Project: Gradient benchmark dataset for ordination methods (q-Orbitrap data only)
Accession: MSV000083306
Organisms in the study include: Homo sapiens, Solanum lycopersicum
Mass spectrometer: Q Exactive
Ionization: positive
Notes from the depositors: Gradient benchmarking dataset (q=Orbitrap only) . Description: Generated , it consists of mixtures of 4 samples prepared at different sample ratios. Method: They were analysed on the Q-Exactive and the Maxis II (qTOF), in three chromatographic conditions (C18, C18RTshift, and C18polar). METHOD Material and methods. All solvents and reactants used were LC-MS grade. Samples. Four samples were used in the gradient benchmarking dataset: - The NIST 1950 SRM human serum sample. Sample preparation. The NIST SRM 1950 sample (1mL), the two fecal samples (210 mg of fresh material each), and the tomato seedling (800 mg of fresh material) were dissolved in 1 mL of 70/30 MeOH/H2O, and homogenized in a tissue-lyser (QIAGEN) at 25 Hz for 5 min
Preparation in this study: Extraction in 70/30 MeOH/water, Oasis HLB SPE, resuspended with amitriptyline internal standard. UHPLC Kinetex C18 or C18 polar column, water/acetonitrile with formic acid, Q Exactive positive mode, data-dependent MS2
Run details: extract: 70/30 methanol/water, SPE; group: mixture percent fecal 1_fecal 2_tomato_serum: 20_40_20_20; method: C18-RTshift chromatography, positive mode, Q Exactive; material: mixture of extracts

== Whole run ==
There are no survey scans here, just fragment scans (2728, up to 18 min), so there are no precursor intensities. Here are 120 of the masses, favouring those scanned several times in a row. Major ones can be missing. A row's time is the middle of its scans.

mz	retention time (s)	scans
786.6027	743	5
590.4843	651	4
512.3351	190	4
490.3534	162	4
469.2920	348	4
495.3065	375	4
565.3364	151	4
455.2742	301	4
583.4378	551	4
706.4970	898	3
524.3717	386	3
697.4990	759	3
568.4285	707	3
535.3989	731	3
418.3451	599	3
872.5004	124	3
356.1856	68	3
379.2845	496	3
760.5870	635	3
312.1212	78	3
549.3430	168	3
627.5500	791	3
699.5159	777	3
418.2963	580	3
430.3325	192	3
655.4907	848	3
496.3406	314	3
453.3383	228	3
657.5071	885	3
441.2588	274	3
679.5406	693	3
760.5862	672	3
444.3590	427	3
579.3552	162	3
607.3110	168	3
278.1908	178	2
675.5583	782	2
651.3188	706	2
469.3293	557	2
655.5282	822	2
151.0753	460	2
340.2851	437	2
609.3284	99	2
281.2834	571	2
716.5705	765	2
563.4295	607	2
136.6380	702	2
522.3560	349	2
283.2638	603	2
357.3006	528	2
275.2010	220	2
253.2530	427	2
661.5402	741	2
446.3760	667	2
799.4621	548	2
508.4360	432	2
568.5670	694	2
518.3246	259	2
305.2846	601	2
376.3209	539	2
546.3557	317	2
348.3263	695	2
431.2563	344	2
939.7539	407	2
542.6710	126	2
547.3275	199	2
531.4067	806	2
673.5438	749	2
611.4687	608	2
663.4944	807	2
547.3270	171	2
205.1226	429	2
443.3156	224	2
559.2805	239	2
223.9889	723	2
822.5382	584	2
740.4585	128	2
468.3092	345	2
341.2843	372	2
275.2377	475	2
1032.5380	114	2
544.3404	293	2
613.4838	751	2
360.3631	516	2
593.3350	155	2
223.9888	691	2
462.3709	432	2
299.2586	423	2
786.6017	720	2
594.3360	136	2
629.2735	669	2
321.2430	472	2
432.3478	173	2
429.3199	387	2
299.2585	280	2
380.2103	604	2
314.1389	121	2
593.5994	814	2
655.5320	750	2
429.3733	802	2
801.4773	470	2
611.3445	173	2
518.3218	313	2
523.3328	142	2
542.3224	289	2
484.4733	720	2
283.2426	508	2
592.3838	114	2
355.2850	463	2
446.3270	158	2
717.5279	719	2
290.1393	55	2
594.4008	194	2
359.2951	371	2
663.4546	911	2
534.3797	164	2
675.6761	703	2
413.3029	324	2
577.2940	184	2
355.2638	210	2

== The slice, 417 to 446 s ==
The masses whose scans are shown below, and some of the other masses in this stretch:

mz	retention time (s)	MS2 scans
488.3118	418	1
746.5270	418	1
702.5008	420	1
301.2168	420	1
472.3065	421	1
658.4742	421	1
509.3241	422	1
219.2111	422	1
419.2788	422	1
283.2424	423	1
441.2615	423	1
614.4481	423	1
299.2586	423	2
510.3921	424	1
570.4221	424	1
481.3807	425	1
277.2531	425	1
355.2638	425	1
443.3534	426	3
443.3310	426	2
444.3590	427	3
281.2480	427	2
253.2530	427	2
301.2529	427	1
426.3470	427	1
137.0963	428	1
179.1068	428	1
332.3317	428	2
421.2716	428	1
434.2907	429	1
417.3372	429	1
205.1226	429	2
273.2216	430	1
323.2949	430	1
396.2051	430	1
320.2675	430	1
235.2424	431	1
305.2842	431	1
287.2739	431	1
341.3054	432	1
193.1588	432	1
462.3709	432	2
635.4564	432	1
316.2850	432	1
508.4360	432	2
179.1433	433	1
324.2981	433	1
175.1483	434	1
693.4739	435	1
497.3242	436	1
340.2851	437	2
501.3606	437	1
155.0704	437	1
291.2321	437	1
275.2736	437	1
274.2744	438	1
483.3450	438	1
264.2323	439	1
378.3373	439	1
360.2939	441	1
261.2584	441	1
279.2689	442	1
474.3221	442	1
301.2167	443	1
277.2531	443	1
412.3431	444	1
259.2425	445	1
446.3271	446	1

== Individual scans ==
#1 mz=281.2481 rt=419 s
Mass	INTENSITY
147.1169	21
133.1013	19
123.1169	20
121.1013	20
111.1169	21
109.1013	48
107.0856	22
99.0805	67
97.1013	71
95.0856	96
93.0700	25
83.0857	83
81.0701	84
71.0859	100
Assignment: The ion is C18H33O2+.
Peak assignments: 71.0859: C5H11+ | 81.0701: C6H9+ | 83.0857: C6H11+ | 93.0700: C7H9+ | 95.0856: C7H11+ | 97.1013: C7H13+ | 99.0805: C6H11O+ | 107.0856: C8H11+ | 109.1013: C8H13+ | 111.1169: C8H15+ | 123.1169: C9H15+ | 147.1169: C11H15+

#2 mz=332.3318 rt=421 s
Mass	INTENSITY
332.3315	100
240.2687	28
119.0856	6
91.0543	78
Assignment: Benzyl-dimethyl-tetradecylammonium, CCCCCCCCCCCCCC[N+](C)(C)Cc1ccccc1 or a close isomer (C23H42N, [M]+).
Peak assignments: 91.0543: C7H7+ | 119.0856: C9H11+ | 240.2687: C16H34N+ (C7H8 lost) | 332.3315: C23H42N+ (precursor)

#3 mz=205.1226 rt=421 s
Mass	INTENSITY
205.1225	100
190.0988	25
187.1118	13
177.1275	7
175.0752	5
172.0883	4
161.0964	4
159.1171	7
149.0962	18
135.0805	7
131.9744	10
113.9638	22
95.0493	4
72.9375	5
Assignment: Likely formula C13H16O2 ([M+H]+, ion C13H17O2+).
Peak assignments: 95.0493: C6H7O+ | 135.0805: C9H11O+ (C4H6O lost) | 149.0962: C10H13O+ (C3H4O lost) | 159.1171: C12H15+ (CH2O2 lost) | 161.0964: C11H13O+ (C2H4O lost) | 172.0883: C12H12O+• | 175.0752: C11H11O2+ (C2H6 lost) | 177.1275: C12H17O+ (CO lost) | 187.1118: C13H15O+ (H2O lost) | 190.0988: C12H14O2+• | 205.1225: C13H17O2+ (precursor)
Candidates for C13H16O2 [M+H]+, with the chance of each: 0.26 2,5,7,8-tetramethyl-2H-chromen-6-ol, Cc1c(C)c2c(c(C)c1O)C=CC(C)O2 | 0.04 2,2,3,5,6-pentamethyl-1-benzofuran-4-one, CC1=C(C)C(=O)C2=C(C)C(C)(C)OC2=C1 | 0.70 something else

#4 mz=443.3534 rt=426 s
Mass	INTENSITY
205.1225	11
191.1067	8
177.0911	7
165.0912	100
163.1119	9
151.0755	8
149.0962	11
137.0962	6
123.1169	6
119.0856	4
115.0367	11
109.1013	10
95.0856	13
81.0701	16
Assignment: The ion is C29H47O3+. Likely class: Prenol lipids.
Peak assignments: 81.0701: C6H9+ | 95.0856: C7H11+ | 109.1013: C8H13+ | 123.1169: C9H15+ | 137.0962: C9H13O+ | 149.0962: C10H13O+ | 151.0755: C9H11O2+ | 163.1119: C11H15O+ | 165.0912: C10H13O2+ | 177.0911: C11H13O2+ | 191.1067: C12H15O2+ | 205.1225: C13H17O2+

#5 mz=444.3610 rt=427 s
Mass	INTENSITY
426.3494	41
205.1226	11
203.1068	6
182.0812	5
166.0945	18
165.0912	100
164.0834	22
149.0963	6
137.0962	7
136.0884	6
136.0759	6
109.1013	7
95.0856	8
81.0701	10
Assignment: Level 4: C25H51NO3P+.
Peak assignments: 81.0701: C6H9+ | 95.0856: C7H11+ | 109.1013: C8H13+

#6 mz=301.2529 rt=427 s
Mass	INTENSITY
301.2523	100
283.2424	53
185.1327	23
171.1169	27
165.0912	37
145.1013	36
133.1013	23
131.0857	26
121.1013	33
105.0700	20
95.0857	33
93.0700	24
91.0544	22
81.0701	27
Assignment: The ion is C21H33O+.
Peak assignments: 81.0701: C6H9+ | 91.0544: C7H7+ | 93.0700: C7H9+ | 95.0857: C7H11+ | 105.0700: C8H9+ | 131.0857: C10H11+ | 145.1013: C11H13+ | 171.1169: C13H15+ | 185.1327: C14H17+ | 283.2424: C21H31+ (H2O lost) | 301.2523: C21H33O+ (precursor)

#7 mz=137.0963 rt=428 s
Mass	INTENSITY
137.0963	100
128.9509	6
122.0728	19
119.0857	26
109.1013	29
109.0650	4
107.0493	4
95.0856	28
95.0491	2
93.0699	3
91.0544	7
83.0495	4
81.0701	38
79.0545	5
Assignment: The ion is C9H13O+.
Peak assignments: 79.0545: C6H7+ (C3H6O lost) | 81.0701: C6H9+ (C3H4O lost) | 83.0495: C5H7O+ (C4H6 lost) | 91.0544: C7H7+ (C2H6O lost) | 93.0699: C7H9+ (C2H4O lost) | 95.0491: C6H7O+ (C3H6 lost) | 95.0856: C7H11+ (C2H2O lost) | 107.0493: C7H7O+ (C2H6 lost) | 109.0650: C7H9O+ (C2H4 lost) | 109.1013: C8H13+ (CO lost) | 119.0857: C9H11+ (H2O lost) | 122.0728: C8H10O+• | 137.0963: C9H13O+ (precursor)

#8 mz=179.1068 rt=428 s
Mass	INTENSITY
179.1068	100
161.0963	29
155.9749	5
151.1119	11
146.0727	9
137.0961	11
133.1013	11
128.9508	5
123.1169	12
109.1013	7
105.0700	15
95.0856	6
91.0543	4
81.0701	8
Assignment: The ion is C11H15O2+.
Peak assignments: 81.0701: C6H9+ (C5H6O2 lost) | 91.0543: C7H7+ (C4H8O2 lost) | 95.0856: C7H11+ (C4H4O2 lost) | 105.0700: C8H9+ (C3H6O2 lost) | 109.1013: C8H13+ (C3H2O2 lost) | 123.1169: C9H15+ (C2O2 lost) | 137.0961: C9H13O+ (C2H2O lost) | 146.0727: C10H10O+• | 151.1119: C10H15O+ (CO lost) | 161.0963: C11H13O+ (H2O lost) | 179.1068: C11H15O2+ (precursor)

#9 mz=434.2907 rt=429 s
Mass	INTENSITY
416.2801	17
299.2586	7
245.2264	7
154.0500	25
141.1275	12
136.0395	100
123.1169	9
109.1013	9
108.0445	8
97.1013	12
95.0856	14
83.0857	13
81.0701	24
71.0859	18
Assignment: The ion is C25H40NO5+.
Peak assignments: 71.0859: C5H11+ | 81.0701: C6H9+ | 83.0857: C6H11+ | 95.0856: C7H11+ | 97.1013: C7H13+ | 108.0445: C6H6NO+ | 109.1013: C8H13+ | 123.1169: C9H15+ | 136.0395: C7H6NO2+ | 141.1275: C9H17O+ | 154.0500: C7H8NO3+ | 245.2264: C18H29+ | 299.2586: C18H35O3+ | 416.2801: C25H38NO4+ (H2O lost)

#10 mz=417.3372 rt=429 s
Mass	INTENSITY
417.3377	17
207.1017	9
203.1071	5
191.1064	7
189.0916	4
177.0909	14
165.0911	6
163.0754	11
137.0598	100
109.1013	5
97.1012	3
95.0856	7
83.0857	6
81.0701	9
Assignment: The ion is C27H45O3+.
Peak assignments: 81.0701: C6H9+ | 83.0857: C6H11+ | 95.0856: C7H11+ | 109.1013: C8H13+ | 137.0598: C8H9O2+ | 163.0754: C10H11O2+ | 165.0911: C10H13O2+ | 177.0909: C11H13O2+ | 189.0916: C12H13O2+ | 191.1064: C12H15O2+ | 203.1071: C13H15O2+ | 207.1017: C12H15O3+ | 417.3377: C27H45O3+ (precursor)

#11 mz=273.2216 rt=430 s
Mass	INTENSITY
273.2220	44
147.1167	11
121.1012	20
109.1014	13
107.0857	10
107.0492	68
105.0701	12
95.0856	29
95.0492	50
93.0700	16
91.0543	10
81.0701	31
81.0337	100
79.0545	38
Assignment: The ion is C19H29O+.
Peak assignments: 79.0545: C6H7+ | 81.0337: C5H5O+ | 81.0701: C6H9+ | 91.0543: C7H7+ | 93.0700: C7H9+ | 95.0492: C6H7O+ | 95.0856: C7H11+ | 105.0701: C8H9+ | 107.0492: C7H7O+ | 107.0857: C8H11+ | 109.1014: C8H13+ | 147.1167: C11H15+ | 273.2220: C19H29O+ (precursor)

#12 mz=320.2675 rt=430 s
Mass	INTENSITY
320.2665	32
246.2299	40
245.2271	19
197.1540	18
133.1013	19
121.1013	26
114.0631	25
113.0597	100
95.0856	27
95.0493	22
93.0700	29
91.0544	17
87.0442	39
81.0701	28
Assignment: Ion formula probably C21H35O2+. The selected precursor is its M+1 isotope peak.

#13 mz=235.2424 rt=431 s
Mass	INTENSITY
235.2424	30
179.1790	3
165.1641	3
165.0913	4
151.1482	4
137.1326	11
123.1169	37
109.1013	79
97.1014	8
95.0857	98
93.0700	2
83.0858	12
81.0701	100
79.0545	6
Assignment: The ion is C17H31+.
Peak assignments: 79.0545: C6H7+ | 81.0701: C6H9+ | 83.0858: C6H11+ | 95.0857: C7H11+ | 97.1014: C7H13+ | 109.1013: C8H13+ | 123.1169: C9H15+ | 137.1326: C10H17+ (C7H14 lost) | 151.1482: C11H19+ (C6H12 lost) | 235.2424: C17H31+ (precursor)
Candidates, with the chance of each: 0.07 heptadeca-8,10-dien-7-ol, CCCCCCC=CC=CC(O)CCCCCC as [M+H-H2O]+ | 0.07 heptadeca-9,11-dien-8-ol, CCCCCC=CC=CC(O)CCCCCCC as [M+H-H2O]+ | 0.07 heptadeca-7,9-dien-6-ol, CCCCCCCC=CC=CC(O)CCCCC as [M+H-H2O]+ | 0.07 3Z,6Z,9Z-Heptadecatriene, CCC=CCC=CCC=CCCCCCCC as [M+H]+ | 0.72 something else

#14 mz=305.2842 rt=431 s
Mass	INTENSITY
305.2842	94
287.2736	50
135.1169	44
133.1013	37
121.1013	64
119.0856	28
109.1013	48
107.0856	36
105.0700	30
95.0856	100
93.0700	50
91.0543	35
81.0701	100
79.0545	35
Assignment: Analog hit: FA 18:2 | [M+H-H2O]+ | delta +42.0470 | +C3H6. Ion formula C21H37O+. Suggests C3H6 more (longer chain).
Peak assignments: 79.0545: C6H7+ | 81.0701: C6H9+ | 91.0543: C7H7+ | 93.0700: C7H9+ | 95.0856: C7H11+ | 105.0700: C8H9+ | 107.0856: C8H11+ | 109.1013: C8H13+ | 119.0856: C9H11+ | 287.2736: C21H35+ (H2O lost) | 305.2842: C21H37O+ (precursor)

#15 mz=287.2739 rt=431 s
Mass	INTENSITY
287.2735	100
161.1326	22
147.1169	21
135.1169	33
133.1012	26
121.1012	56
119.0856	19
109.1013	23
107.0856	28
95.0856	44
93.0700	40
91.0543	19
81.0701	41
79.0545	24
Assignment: The ion is C21H35+.
Peak assignments: 79.0545: C6H7+ | 81.0701: C6H9+ | 91.0543: C7H7+ | 93.0700: C7H9+ | 95.0856: C7H11+ | 107.0856: C8H11+ | 109.1013: C8H13+ | 119.0856: C9H11+ | 147.1169: C11H15+ | 161.1326: C12H17+ | 287.2735: C21H35+ (precursor)

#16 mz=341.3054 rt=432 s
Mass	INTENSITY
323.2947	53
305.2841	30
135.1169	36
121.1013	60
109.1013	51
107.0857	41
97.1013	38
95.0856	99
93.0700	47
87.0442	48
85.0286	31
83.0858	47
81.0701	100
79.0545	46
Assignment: Likely formula C21H40O3 ([M+H]+, ion C21H41O3+).
Peak assignments: 79.0545: C6H7+ | 81.0701: C6H9+ | 83.0858: C6H11+ | 85.0286: C4H5O2+ | 87.0442: C4H7O2+ | 93.0700: C7H9+ | 95.0856: C7H11+ | 97.1013: C7H13+ | 107.0857: C8H11+ | 109.1013: C8H13+ | 305.2841: C21H37O+ (2 H2O lost) | 323.2947: C21H39O2+ (H2O lost)

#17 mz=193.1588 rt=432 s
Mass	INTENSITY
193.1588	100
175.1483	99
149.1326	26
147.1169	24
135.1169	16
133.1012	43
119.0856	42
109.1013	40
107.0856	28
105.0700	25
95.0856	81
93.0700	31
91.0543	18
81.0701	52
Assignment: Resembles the [M+H-2H2O]+ spectrum of 12-Hydroxy lauric acid (O=C(O)CCCCCCCCCCCO, m/z 181.1587); the precursor differs by +C. Ion formula C13H21O+. The link is tentative.
Peak assignments: 81.0701: C6H9+ | 91.0543: C7H7+ | 93.0700: C7H9+ | 95.0856: C7H11+ (C6H10O lost) | 105.0700: C8H9+ (C5H12O lost) | 107.0856: C8H11+ (C5H10O lost) | 109.1013: C8H13+ (C5H8O lost) | 119.0856: C9H11+ (C4H10O lost) | 147.1169: C11H15+ (C2H6O lost) | 149.1326: C11H17+ (C2H4O lost) | 175.1483: C13H19+ (H2O lost) | 193.1588: C13H21O+ (precursor)

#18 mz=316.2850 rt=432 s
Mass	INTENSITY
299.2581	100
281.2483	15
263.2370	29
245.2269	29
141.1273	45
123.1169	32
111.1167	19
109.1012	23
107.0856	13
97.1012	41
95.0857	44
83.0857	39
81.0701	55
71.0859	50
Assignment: The ion is C18H38NO3+.
Peak assignments: 71.0859: C5H11+ | 81.0701: C6H9+ | 83.0857: C6H11+ | 95.0857: C7H11+ | 97.1012: C7H13+ | 107.0856: C8H11+ | 109.1012: C8H13+ | 111.1167: C8H15+ | 123.1169: C9H15+ | 141.1273: C9H17O+ | 245.2269: C18H29+ | 263.2370: C18H31O+ (2 H2O + NH3 lost) | 281.2483: C18H33O2+ (H2O + NH3 lost) | 299.2581: C18H35O3+ (NH3 lost)

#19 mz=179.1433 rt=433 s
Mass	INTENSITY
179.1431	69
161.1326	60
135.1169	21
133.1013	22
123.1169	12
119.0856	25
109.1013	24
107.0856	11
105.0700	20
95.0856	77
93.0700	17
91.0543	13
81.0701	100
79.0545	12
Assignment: The ion is C12H19O+.
Peak assignments: 79.0545: C6H7+ | 81.0701: C6H9+ (C6H10O lost) | 91.0543: C7H7+ (C5H12O lost) | 93.0700: C7H9+ (C5H10O lost) | 95.0856: C7H11+ (C5H8O lost) | 105.0700: C8H9+ (C4H10O lost) | 107.0856: C8H11+ (C4H8O lost) | 109.1013: C8H13+ (C4H6O lost) | 119.0856: C9H11+ (C3H8O lost) | 123.1169: C9H15+ (C3H4O lost) | 161.1326: C12H17+ (H2O lost) | 179.1431: C12H19O+ (precursor)

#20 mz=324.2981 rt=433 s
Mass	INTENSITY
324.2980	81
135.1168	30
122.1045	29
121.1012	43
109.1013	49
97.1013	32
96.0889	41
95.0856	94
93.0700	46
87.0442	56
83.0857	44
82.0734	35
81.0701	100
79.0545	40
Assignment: The ion is C21H39O2+. The selected precursor is its M+1 isotope peak.

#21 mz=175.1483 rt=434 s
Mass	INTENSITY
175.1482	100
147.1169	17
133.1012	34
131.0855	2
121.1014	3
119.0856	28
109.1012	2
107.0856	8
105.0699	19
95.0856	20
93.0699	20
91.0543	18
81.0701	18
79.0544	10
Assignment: The ion is C13H19+.
Peak assignments: 79.0544: C6H7+ (C7H12 lost) | 81.0701: C6H9+ (C7H10 lost) | 91.0543: C7H7+ (C6H12 lost) | 93.0699: C7H9+ (C6H10 lost) | 95.0856: C7H11+ (C6H8 lost) | 105.0699: C8H9+ (C5H10 lost) | 107.0856: C8H11+ (C5H8 lost) | 109.1012: C8H13+ (C5H6 lost) | 119.0856: C9H11+ (C4H8 lost) | 131.0855: C10H11+ (C3H8 lost) | 147.1169: C11H15+ (C2H4 lost) | 175.1482: C13H19+ (precursor)

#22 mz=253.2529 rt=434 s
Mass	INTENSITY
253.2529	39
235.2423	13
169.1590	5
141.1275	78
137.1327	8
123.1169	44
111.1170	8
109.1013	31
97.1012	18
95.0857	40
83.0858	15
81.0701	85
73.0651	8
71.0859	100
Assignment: The ion is C17H33O+.
Peak assignments: 71.0859: C5H11+ | 73.0651: C4H9O+ | 81.0701: C6H9+ | 83.0858: C6H11+ | 95.0857: C7H11+ | 97.1012: C7H13+ | 109.1013: C8H13+ | 111.1170: C8H15+ | 123.1169: C9H15+ | 137.1327: C10H17+ | 141.1275: C9H17O+ | 169.1590: C11H21O+ (C6H12 lost) | 235.2423: C17H31+ (H2O lost) | 253.2529: C17H33O+ (precursor)

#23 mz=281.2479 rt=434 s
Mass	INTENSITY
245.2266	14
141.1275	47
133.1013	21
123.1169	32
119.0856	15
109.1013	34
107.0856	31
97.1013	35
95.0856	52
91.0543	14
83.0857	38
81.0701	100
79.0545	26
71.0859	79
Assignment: The ion is C18H33O2+. Likely class: Fatty Acyls.
Peak assignments: 71.0859: C5H11+ | 79.0545: C6H7+ | 81.0701: C6H9+ | 83.0857: C6H11+ | 91.0543: C7H7+ | 95.0856: C7H11+ | 97.1013: C7H13+ | 107.0856: C8H11+ | 109.1013: C8H13+ | 119.0856: C9H11+ | 123.1169: C9H15+ | 141.1275: C9H17O+ | 245.2266: C18H29+ (2 H2O lost)

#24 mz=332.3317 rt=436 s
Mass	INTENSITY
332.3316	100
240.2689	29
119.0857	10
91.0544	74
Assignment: Benzyl-dimethyl-tetradecylammonium, CCCCCCCCCCCCCC[N+](C)(C)Cc1ccccc1 or a close isomer (C23H42N, [M]+).
Peak assignments: 91.0544: C7H7+ | 119.0857: C9H11+ | 240.2689: C16H34N+ (C7H8 lost) | 332.3316: C23H42N+ (precursor)

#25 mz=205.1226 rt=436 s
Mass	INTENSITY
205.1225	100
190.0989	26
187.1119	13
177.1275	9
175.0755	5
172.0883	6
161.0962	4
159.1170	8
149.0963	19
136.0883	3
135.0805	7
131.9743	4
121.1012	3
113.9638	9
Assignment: The ion is C13H17O2+.
Peak assignments: 135.0805: C9H11O+ (C4H6O lost) | 136.0883: C9H12O+• | 149.0963: C10H13O+ (C3H4O lost) | 159.1170: C12H15+ (CH2O2 lost) | 161.0962: C11H13O+ (C2H4O lost) | 172.0883: C12H12O+• | 175.0755: C11H11O2+ (C2H6 lost) | 177.1275: C12H17O+ (CO lost) | 187.1119: C13H15O+ (H2O lost) | 190.0989: C12H14O2+• | 205.1225: C13H17O2+ (precursor)

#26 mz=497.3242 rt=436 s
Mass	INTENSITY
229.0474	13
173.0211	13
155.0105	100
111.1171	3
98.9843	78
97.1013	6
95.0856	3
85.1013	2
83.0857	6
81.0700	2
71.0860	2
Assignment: [M+H]+ of LPG O-18:1, C24H49O8P.
Peak assignments: 83.0857: C6H11+ | 97.1013: C7H13+ | 98.9843: H4O4P+ | 155.0105: C3H8O5P+ | 173.0211: C3H10O6P+ | 229.0474: C6H14O7P+

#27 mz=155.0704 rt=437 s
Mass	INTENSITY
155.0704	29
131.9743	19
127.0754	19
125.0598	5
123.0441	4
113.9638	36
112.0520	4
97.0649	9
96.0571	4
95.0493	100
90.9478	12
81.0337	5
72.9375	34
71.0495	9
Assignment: The ion is C8H11O3+.
Peak assignments: 71.0495: C4H7O+ (C4H4O2 lost) | 81.0337: C5H5O+ (C3H6O2 lost) | 95.0493: C6H7O+ (C2H4O2 lost) | 97.0649: C6H9O+ (C2H2O2 lost) | 125.0598: C7H9O2+ (CH2O lost) | 127.0754: C7H11O2+ (CO lost) | 155.0704: C8H11O3+ (precursor)

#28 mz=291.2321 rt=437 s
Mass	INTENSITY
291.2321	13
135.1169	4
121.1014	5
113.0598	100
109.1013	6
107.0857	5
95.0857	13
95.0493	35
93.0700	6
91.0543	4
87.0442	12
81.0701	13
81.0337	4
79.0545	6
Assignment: The ion is C19H31O2+.
Peak assignments: 79.0545: C6H7+ | 81.0701: C6H9+ | 87.0442: C4H7O2+ | 93.0700: C7H9+ | 95.0493: C6H7O+ | 95.0857: C7H11+ | 107.0857: C8H11+ | 109.1013: C8H13+ | 113.0598: C6H9O2+ | 291.2321: C19H31O2+ (precursor)

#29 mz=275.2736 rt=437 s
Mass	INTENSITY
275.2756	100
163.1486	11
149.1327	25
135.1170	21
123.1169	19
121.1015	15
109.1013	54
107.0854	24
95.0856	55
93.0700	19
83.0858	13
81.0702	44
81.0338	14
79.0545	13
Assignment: Ranked ion formulas (unconfirmed): C20H35+, score 0.80. Assuming C20H35+: assigned ions: 163.1486 C12H19+, 149.1327 C11H17+, 123.1169 C9H15+, 109.1013 C8H13+, 107.0854 C8H11+, 95.0856 C7H11+, 93.0700 C7H9+, 83.0858 C6H11+, 81.0702 C6H9+, 79.0545 C6H7+. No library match.

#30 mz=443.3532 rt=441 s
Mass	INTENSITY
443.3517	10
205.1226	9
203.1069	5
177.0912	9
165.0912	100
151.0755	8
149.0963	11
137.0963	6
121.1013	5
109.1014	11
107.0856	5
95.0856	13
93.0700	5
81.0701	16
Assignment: The ion is C29H47O3+.
Peak assignments: 81.0701: C6H9+ | 93.0700: C7H9+ | 95.0856: C7H11+ | 107.0856: C8H11+ | 109.1014: C8H13+ | 137.0963: C9H13O+ | 149.0963: C10H13O+ | 151.0755: C9H11O2+ | 165.0912: C10H13O2+ | 177.0912: C11H13O2+ | 203.1069: C13H15O2+ | 205.1226: C13H17O2+ | 443.3517: C29H47O3+ (precursor)

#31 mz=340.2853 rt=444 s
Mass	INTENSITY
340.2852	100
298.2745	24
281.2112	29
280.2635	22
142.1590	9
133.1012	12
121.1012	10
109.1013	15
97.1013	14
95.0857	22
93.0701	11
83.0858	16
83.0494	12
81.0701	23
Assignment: The ion is C20H38NO3+.
Peak assignments: 81.0701: C6H9+ | 83.0494: C5H7O+ | 83.0858: C6H11+ | 93.0701: C7H9+ | 95.0857: C7H11+ | 97.1013: C7H13+ | 109.1013: C8H13+ | 142.1590: C9H20N+ | 280.2635: C18H34NO+ (C2H4O2 lost) | 281.2112: C17H29O3+ (C3H9N lost) | 298.2745: C18H36NO2+ (C2H2O lost) | 340.2852: C20H38NO3+ (precursor)

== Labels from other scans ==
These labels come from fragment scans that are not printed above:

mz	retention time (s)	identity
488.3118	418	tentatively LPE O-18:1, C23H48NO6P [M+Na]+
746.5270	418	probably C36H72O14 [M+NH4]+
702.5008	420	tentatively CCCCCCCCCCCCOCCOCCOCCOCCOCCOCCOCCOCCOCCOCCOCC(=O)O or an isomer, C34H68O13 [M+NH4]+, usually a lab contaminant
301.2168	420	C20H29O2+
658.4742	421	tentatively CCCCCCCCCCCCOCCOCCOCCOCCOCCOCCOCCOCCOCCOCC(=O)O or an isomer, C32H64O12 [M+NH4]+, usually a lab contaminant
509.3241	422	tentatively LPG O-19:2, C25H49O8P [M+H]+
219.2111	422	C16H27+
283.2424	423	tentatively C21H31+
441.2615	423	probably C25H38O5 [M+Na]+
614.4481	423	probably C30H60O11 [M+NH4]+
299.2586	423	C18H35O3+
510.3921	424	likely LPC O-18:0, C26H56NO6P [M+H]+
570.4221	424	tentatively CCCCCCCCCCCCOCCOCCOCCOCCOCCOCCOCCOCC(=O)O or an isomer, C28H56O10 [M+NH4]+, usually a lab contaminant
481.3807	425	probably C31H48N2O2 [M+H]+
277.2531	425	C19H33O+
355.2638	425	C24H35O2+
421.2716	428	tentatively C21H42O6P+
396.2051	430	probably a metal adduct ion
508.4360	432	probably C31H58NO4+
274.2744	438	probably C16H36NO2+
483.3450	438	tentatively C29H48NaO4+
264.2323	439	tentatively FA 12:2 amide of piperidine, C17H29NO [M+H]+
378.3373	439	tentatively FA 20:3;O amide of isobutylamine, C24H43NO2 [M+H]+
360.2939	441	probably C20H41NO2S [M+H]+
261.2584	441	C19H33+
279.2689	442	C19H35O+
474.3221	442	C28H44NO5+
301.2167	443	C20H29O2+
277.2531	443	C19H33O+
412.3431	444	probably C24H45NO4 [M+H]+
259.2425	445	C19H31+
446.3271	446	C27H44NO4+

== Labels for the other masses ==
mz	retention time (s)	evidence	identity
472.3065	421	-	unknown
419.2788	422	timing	probably [M+H]+ of the molecule that gives 441.2615 (C25H38O5)
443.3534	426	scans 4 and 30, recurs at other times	C29H47O3+ (perhaps background, or a peak's tail)
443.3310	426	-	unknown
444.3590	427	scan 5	C25H51NO3P+
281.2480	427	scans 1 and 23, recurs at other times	C18H33O2+ (perhaps background, or a peak's tail)
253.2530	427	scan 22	C17H33O+
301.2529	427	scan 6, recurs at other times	C21H33O+ (perhaps background, or a peak's tail)
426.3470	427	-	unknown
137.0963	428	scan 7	C9H13O+
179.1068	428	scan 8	C11H15O2+
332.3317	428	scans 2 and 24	Benzyl-dimethyl-tetradecylammonium or an isomer, C23H42N [M]+, usually a lab contaminant
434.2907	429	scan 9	C25H40NO5+
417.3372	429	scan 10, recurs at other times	C27H45O3+ (perhaps background, or a peak's tail)
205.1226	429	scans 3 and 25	probably C13H16O2 [M+H]+
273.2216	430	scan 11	C19H29O+
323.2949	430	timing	probably [M+H-H2O]+ of the molecule that gives 341.3054 (C21H40O3)
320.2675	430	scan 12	perhaps an isotope peak of C21H35O2+
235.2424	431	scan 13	C17H31+
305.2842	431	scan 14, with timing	probably [M+H-2H2O]+ of the molecule that gives 341.3054 (C21H40O3)
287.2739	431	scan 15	C21H35+
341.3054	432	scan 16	probably C21H40O3 [M+H]+
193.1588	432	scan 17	C13H21O+
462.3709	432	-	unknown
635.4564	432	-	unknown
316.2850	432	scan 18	C18H38NO3+
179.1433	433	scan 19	C12H19O+
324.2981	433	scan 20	perhaps an isotope peak of C21H39O2+
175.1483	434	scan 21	C13H19+
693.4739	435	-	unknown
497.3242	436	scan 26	LPG O-18:1, C24H49O8P [M+H]+
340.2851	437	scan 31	C20H38NO3+
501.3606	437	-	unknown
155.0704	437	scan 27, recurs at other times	C8H11O3+ (perhaps background, or a peak's tail)
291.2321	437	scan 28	C19H31O2+
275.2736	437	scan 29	unknown

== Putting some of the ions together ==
- At 423 s, 2 masses probably come from one molecule, C25H38O5: 441.2615 [M+Na]+ and 419.2788 [M+H]+.
- At 432 s, 3 masses probably come from one molecule, C21H40O3: 341.3054 [M+H]+, 323.2949 [M+H-H2O]+ and 305.2842 [M+H-2H2O]+.